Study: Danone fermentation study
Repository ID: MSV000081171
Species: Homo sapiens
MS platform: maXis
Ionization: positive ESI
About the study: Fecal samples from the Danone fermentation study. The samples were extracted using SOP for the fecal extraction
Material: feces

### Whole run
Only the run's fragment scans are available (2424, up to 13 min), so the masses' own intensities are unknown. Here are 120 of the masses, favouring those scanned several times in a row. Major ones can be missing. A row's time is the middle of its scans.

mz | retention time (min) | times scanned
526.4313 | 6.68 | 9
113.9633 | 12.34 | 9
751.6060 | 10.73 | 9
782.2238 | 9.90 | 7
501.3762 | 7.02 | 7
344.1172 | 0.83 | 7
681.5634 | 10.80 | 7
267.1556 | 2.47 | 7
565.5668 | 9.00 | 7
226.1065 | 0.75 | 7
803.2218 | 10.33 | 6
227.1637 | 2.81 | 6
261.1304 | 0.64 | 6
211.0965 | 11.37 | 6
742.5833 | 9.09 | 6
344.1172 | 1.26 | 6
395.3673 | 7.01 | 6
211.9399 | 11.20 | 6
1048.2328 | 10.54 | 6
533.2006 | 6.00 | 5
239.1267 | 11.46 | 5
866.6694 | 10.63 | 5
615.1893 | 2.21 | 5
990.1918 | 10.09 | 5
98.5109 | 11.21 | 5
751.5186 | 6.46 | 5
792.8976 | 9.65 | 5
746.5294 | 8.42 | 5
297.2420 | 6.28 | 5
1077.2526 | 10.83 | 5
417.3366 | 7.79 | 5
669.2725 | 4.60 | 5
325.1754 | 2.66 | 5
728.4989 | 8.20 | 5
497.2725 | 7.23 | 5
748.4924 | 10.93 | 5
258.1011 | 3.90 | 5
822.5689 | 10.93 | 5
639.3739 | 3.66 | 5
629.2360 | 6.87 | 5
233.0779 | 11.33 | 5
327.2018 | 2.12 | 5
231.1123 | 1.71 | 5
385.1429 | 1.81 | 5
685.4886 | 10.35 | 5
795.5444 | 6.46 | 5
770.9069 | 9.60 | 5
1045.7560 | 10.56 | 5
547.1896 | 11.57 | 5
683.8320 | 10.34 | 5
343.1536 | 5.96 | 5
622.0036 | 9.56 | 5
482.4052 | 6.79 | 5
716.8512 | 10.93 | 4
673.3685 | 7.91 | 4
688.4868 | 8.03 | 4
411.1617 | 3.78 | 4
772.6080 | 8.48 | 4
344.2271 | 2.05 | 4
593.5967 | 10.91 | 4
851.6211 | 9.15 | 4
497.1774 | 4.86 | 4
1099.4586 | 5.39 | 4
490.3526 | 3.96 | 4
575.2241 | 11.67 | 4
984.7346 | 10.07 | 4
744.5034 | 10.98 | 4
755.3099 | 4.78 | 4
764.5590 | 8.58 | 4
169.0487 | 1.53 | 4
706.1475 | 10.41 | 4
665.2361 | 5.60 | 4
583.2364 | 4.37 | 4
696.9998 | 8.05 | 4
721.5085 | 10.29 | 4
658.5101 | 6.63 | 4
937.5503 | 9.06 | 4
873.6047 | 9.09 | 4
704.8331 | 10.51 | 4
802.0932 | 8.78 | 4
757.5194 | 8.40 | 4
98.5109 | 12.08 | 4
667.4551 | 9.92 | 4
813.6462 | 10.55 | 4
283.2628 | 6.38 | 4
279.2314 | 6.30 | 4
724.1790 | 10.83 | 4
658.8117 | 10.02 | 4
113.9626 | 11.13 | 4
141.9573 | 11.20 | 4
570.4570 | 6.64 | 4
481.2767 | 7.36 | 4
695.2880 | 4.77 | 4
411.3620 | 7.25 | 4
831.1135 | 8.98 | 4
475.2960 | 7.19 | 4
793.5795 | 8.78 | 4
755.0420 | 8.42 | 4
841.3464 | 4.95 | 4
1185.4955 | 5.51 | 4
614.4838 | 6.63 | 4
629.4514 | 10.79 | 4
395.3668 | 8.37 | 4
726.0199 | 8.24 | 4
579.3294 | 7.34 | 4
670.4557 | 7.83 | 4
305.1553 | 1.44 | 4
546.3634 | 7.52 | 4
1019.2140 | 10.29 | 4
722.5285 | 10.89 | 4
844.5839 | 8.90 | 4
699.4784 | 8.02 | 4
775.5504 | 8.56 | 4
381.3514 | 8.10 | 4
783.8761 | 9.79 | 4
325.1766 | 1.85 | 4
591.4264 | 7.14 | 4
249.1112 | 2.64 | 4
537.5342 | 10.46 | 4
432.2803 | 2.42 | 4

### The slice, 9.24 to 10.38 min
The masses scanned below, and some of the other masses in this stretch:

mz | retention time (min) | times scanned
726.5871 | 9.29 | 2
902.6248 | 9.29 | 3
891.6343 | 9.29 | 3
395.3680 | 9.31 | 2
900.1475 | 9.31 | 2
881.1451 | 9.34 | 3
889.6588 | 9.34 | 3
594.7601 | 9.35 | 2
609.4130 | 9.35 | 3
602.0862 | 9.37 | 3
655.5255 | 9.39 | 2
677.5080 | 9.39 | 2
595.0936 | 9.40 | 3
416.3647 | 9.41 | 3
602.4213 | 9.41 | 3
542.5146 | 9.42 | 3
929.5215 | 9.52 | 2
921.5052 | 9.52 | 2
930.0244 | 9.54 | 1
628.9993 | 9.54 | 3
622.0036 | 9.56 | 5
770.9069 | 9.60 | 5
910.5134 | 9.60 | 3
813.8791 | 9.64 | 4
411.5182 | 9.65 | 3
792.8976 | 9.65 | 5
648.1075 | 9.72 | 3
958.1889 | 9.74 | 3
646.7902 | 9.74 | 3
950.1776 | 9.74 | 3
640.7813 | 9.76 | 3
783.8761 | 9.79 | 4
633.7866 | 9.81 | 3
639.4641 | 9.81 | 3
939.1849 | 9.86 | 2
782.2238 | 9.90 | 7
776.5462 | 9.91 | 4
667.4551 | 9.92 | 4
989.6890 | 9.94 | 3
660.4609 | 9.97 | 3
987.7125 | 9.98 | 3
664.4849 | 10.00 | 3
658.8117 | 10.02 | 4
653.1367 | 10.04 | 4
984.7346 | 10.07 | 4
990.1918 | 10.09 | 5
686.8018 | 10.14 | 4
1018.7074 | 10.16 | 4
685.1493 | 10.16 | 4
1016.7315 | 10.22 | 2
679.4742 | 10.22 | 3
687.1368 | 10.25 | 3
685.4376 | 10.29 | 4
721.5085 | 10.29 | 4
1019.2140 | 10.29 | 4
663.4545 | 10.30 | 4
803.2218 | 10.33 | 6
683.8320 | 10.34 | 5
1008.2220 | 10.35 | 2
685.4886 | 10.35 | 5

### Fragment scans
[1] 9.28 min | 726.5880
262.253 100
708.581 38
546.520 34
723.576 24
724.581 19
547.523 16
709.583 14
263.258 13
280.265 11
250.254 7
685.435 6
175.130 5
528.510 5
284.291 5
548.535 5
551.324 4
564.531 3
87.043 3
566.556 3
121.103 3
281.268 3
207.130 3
A weak lead: HexCer 36:2;O2, C42H79NO8, [M+H]+. (p = 0.63).
Peak assignments: 250.254 C17H32N+ | 262.253 C18H32N+ | 280.265 C18H34NO+

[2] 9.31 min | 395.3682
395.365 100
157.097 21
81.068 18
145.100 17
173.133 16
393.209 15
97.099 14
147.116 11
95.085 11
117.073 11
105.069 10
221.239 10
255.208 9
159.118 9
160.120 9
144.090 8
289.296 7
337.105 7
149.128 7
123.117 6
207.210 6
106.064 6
Best ion formula, uncertain: C29H47+. A better scan would help confirm this.

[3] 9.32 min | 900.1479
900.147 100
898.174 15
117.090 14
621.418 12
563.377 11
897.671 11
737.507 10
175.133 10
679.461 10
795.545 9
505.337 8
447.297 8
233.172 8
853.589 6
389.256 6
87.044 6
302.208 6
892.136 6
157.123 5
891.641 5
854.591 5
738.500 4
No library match. No confident formula. Fragments with one fitting formula: 157.123 C9H17O2+, 87.044 C4H7O2+.

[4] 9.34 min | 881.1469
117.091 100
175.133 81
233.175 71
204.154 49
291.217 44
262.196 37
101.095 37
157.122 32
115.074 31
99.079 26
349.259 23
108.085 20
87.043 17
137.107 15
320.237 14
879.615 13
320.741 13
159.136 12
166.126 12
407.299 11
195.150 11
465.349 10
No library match. No confident formula. Fragments with one fitting formula: 157.122 C9H17O2+, 137.107 C8H13N2+.

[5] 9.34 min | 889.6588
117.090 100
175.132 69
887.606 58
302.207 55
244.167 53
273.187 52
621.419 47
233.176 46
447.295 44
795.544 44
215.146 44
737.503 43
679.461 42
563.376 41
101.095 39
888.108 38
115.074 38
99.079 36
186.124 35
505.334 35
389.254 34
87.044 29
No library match. No confident formula. Fragments with one fitting formula: 87.044 C4H7O2+.

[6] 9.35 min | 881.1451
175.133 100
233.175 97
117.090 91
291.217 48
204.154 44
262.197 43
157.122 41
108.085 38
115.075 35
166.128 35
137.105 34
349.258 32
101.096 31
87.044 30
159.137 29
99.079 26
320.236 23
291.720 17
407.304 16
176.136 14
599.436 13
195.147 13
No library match. No confident formula. Fragments with one fitting formula: 157.122 C9H17O2+, 87.044 C4H7O2+.

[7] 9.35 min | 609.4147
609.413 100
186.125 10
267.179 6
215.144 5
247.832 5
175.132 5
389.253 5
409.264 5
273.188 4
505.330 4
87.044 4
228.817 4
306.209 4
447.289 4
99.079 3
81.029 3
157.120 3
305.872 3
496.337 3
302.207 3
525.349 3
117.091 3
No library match. No confident formula. Fragments with one fitting formula: 117.091 C6H13O2+, 87.044 C4H7O2+.

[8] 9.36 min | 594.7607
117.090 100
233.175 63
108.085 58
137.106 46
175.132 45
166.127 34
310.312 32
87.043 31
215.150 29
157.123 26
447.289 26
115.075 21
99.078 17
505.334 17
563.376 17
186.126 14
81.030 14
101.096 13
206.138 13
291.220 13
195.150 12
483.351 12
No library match. No confident formula. Fragments with one fitting formula: 157.123 C9H17O2+, 87.043 C4H7O2+.

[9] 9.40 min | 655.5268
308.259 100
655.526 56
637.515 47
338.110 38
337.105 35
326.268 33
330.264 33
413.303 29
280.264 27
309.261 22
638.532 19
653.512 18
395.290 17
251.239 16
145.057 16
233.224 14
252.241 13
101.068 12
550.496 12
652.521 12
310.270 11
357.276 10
Likely formula C37H70N2O7 ([M+H]+, ion C37H71N2O7+). (p = 0.83). Class: Carboxylic acids and derivatives.
Peak assignments: 280.264 C18H34NO+ | 308.259 C19H34NO2+ | 326.268 C19H36NO3+ | 330.264 C18H36NO4+ | 357.276 C19H37N2O4+ | 395.290 C22H39N2O4+ | 413.303 C22H41N2O5+ | 637.515 C37H69N2O6+ (H2O lost) | 655.526 C37H71N2O7+ (precursor)
Structure candidates for C37H70N2O7 [M+H]+, most likely first: CC(C)CCCCCCCCCCCC(=O)OC(CCCCCCCCCCCC(C)C)CC(=O)NCC(=O)NC(CO)C(=O)O (0.21) | NAGlySer 15:0/17:0, CCCCCCCCCCCCCCC(=O)OC(CCCCCCCC)CCCCCCCC(=O)NCC(=O)NC(CO)C(=O)O (0.16) | CCCC(C)CCCCCCCCCC(CC(=O)NCC(=O)NC(CO)C(=O)O)OC(=O)CCCCCCCCCCCC(C)C (0.05) | other (0.58)

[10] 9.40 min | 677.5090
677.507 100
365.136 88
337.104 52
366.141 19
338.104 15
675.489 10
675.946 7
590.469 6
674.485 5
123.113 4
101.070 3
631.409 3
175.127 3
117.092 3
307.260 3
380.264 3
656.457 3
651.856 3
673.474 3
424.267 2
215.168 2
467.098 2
Appears at about the same time as scan 9, and together they fit one molecule, C37H70N2O7, as [M+H]+ there and [M+Na]+ here. The ion is then C37H70N2NaO7+.

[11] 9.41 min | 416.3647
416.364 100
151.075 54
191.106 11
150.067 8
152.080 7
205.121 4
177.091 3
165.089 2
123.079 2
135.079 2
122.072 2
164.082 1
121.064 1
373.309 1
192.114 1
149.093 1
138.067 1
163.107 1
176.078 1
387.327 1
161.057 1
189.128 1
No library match. Ranked ion formulas (unconfirmed): C24H51NO2P+, score 0.09.

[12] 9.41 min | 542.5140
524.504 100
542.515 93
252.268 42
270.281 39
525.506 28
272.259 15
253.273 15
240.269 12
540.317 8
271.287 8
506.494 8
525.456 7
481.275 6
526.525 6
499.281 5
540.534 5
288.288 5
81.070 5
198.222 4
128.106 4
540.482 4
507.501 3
Likely formula C33H67NO4 ([M+H]+, ion C33H68NO4+). (p = 0.96). Class: Sphingolipids.
Peak assignments: 81.070 C6H9+ | 198.222 C13H28N+ | 240.269 C16H34N+ | 252.268 C17H34N+ | 272.259 C16H34NO2+ | 288.288 C17H38NO2+ | 506.494 C33H64NO2+ (2 H2O lost) | 524.504 C33H66NO3+ (H2O lost) | 542.515 C33H68NO4+ (precursor)

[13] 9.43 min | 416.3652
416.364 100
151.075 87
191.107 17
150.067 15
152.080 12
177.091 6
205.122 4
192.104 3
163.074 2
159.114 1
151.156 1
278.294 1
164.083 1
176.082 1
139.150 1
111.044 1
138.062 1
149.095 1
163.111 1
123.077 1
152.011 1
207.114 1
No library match. Ranked ion formulas (unconfirmed): C24H51NO2P+, score 0.10.

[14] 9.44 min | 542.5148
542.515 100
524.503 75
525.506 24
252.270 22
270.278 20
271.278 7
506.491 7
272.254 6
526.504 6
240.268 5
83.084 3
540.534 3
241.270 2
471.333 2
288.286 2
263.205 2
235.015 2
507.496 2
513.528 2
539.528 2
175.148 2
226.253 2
A weak lead: Cer 33:0;O3, C33H67NO4, [M+H]+. A better scan would help confirm this. (p = 0.69).
Peak assignments: 240.268 C16H34N+ | 270.278 C17H36NO+ | 506.491 C33H64NO2+ (2 H2O lost) | 524.503 C33H66NO3+ (H2O lost) | 542.515 C33H68NO4+ (precursor)

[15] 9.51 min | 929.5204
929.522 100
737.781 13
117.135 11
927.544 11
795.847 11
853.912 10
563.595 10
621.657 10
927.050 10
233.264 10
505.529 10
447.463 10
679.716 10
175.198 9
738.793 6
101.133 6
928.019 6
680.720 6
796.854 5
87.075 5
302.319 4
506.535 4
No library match. No confident formula. Fragments with one fitting formula: 101.133 C7H17+.

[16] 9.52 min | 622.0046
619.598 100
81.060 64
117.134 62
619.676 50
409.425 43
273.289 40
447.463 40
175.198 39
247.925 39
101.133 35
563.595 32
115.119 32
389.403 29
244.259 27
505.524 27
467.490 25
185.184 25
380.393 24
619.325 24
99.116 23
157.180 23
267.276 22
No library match. No confident formula. Fragments with one fitting formula: 101.133 C7H17+, 99.116 C7H15+.

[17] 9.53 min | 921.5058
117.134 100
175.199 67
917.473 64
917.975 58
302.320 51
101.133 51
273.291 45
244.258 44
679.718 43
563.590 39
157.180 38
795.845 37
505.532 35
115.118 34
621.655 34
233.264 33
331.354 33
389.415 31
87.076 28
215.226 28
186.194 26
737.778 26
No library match. No confident formula. Fragments with one fitting formula: 101.133 C7H17+.

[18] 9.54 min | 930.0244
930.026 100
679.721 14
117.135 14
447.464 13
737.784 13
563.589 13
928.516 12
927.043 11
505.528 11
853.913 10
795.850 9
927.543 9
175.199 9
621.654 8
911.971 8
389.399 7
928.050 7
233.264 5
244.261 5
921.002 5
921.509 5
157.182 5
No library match. No confident formula.

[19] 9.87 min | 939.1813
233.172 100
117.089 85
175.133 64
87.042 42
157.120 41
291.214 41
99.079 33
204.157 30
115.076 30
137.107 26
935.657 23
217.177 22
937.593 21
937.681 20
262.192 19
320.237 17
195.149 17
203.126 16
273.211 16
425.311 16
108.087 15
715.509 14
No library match. No confident formula. Fragments with one fitting formula: 137.107 C8H13N2+, 115.076 C6H11O2+.

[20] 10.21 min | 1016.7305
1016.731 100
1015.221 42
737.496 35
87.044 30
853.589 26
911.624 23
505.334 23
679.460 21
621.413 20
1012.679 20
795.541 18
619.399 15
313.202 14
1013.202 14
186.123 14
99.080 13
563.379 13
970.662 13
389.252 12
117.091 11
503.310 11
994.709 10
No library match. No confident formula. Fragments with one fitting formula: 117.091 C6H13O2+, 87.044 C4H7O2+.

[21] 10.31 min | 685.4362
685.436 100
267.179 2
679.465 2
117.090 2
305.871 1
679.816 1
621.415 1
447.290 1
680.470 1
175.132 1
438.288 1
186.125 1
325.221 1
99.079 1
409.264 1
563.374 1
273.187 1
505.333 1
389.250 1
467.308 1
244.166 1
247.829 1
Best ion formula, uncertain: C42H63NaO4P+. Another ion of the same compound would help confirm this.

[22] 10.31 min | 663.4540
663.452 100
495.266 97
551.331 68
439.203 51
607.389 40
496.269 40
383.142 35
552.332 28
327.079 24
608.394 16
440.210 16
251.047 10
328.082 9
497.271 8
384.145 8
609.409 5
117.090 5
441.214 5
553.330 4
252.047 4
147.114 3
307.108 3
Putatively Tris(2,4-di-tert-butylphenyl)phosphate (C42H63O4P, [M+H]+): CC(C)(C)c1ccc(OP(=O)(Oc2ccc(C(C)(C)C)cc2C(C)(C)C)Oc2ccc(C(C)(C)C)cc2C(C)(C)C)c(C(C)(C)C)c1 Isomers are not excluded. (Organic acids and derivatives / Organic phosphoric acids and derivatives).
Peak assignments: 383.142 C22H24O4P+ | 439.203 C26H32O4P+ | 440.210 C26H33O4P+• | 495.266 C30H40O4P+ (C12H24 lost) | 551.331 C34H48O4P+ (C8H16 lost) | 607.389 C38H56O4P+ (C4H8 lost) | 663.452 C42H64O4P+ (precursor)

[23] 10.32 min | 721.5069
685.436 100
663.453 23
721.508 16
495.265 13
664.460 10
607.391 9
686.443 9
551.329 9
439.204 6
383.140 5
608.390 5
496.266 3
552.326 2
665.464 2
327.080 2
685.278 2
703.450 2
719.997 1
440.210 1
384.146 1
Best ion formula, uncertain: C44H70N2O4P+. Another ion of the same compound would help confirm this. Much of the strong signal is not assigned to this ion.

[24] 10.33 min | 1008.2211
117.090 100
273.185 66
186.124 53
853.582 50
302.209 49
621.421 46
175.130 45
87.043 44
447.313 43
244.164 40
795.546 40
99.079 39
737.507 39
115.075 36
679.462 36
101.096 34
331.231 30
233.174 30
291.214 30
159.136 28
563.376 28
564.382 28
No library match. No confident formula. Fragments with one fitting formula: 101.096 C6H13O+, 87.043 C4H7O2+.

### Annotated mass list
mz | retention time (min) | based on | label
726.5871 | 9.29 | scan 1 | tentatively HexCer 36:2;O2, C42H79NO8 [M+H]+
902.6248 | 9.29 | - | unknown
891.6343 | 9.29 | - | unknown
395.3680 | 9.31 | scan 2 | tentatively C29H47+
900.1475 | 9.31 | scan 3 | unknown
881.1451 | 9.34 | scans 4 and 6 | unknown
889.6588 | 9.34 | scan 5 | unknown
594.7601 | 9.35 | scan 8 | unknown
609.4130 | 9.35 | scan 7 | unknown
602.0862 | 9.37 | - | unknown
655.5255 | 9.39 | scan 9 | probably C37H70N2O7 [M+H]+
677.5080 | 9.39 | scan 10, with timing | probably [M+Na]+ of the molecule that gives 655.5255 (C37H70N2O7)
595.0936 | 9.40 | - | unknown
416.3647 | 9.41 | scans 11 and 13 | unknown
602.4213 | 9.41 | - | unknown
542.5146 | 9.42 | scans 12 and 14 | tentatively Cer 33:0;O3, C33H67NO4 [M+H]+
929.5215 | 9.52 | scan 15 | unknown
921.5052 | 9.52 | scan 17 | unknown
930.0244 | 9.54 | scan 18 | unknown
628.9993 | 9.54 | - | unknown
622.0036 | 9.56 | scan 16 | unknown
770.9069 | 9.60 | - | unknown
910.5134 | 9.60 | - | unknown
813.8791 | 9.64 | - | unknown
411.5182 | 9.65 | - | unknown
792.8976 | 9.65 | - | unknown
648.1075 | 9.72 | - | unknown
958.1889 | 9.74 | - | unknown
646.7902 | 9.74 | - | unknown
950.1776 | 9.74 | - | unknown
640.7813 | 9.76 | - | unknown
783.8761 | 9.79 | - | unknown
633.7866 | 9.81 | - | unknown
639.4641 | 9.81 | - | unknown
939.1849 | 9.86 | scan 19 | unknown
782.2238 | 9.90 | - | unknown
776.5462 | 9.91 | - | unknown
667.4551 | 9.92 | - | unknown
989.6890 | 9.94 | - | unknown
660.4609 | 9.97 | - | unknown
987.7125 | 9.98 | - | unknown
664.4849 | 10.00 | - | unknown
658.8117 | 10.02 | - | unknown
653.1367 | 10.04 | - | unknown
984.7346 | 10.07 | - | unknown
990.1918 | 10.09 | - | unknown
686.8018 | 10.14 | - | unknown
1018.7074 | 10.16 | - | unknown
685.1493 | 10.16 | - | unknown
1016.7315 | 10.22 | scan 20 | unknown
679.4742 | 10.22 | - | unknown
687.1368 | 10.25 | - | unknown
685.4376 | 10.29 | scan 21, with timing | probably [M+Na]+ of the molecule that gives 663.4545 (putatively Tris(2,4-di-tert-butylphenyl)phosphate), usually a lab contaminant
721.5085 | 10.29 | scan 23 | tentatively C44H70N2O4P+ (the spectrum may be mixed)
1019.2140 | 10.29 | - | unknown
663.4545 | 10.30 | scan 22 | putatively Tris(2,4-di-tert-butylphenyl)phosphate, C42H63O4P [M+H]+, usually a lab contaminant
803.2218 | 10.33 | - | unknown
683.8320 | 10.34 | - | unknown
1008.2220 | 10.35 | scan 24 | unknown
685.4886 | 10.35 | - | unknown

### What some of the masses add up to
- At 9.39 min, 2 masses probably come from one molecule, C37H70N2O7: 655.5255 [M+H]+ and 677.5080 [M+Na]+.
- At 10.30 min, 2 masses probably come from one molecule, putatively Tris(2,4-di-tert-butylphenyl)phosphate (C42H63O4P), usually a lab contaminant: 663.4545 [M+H]+ and 685.4376 [M+Na]+.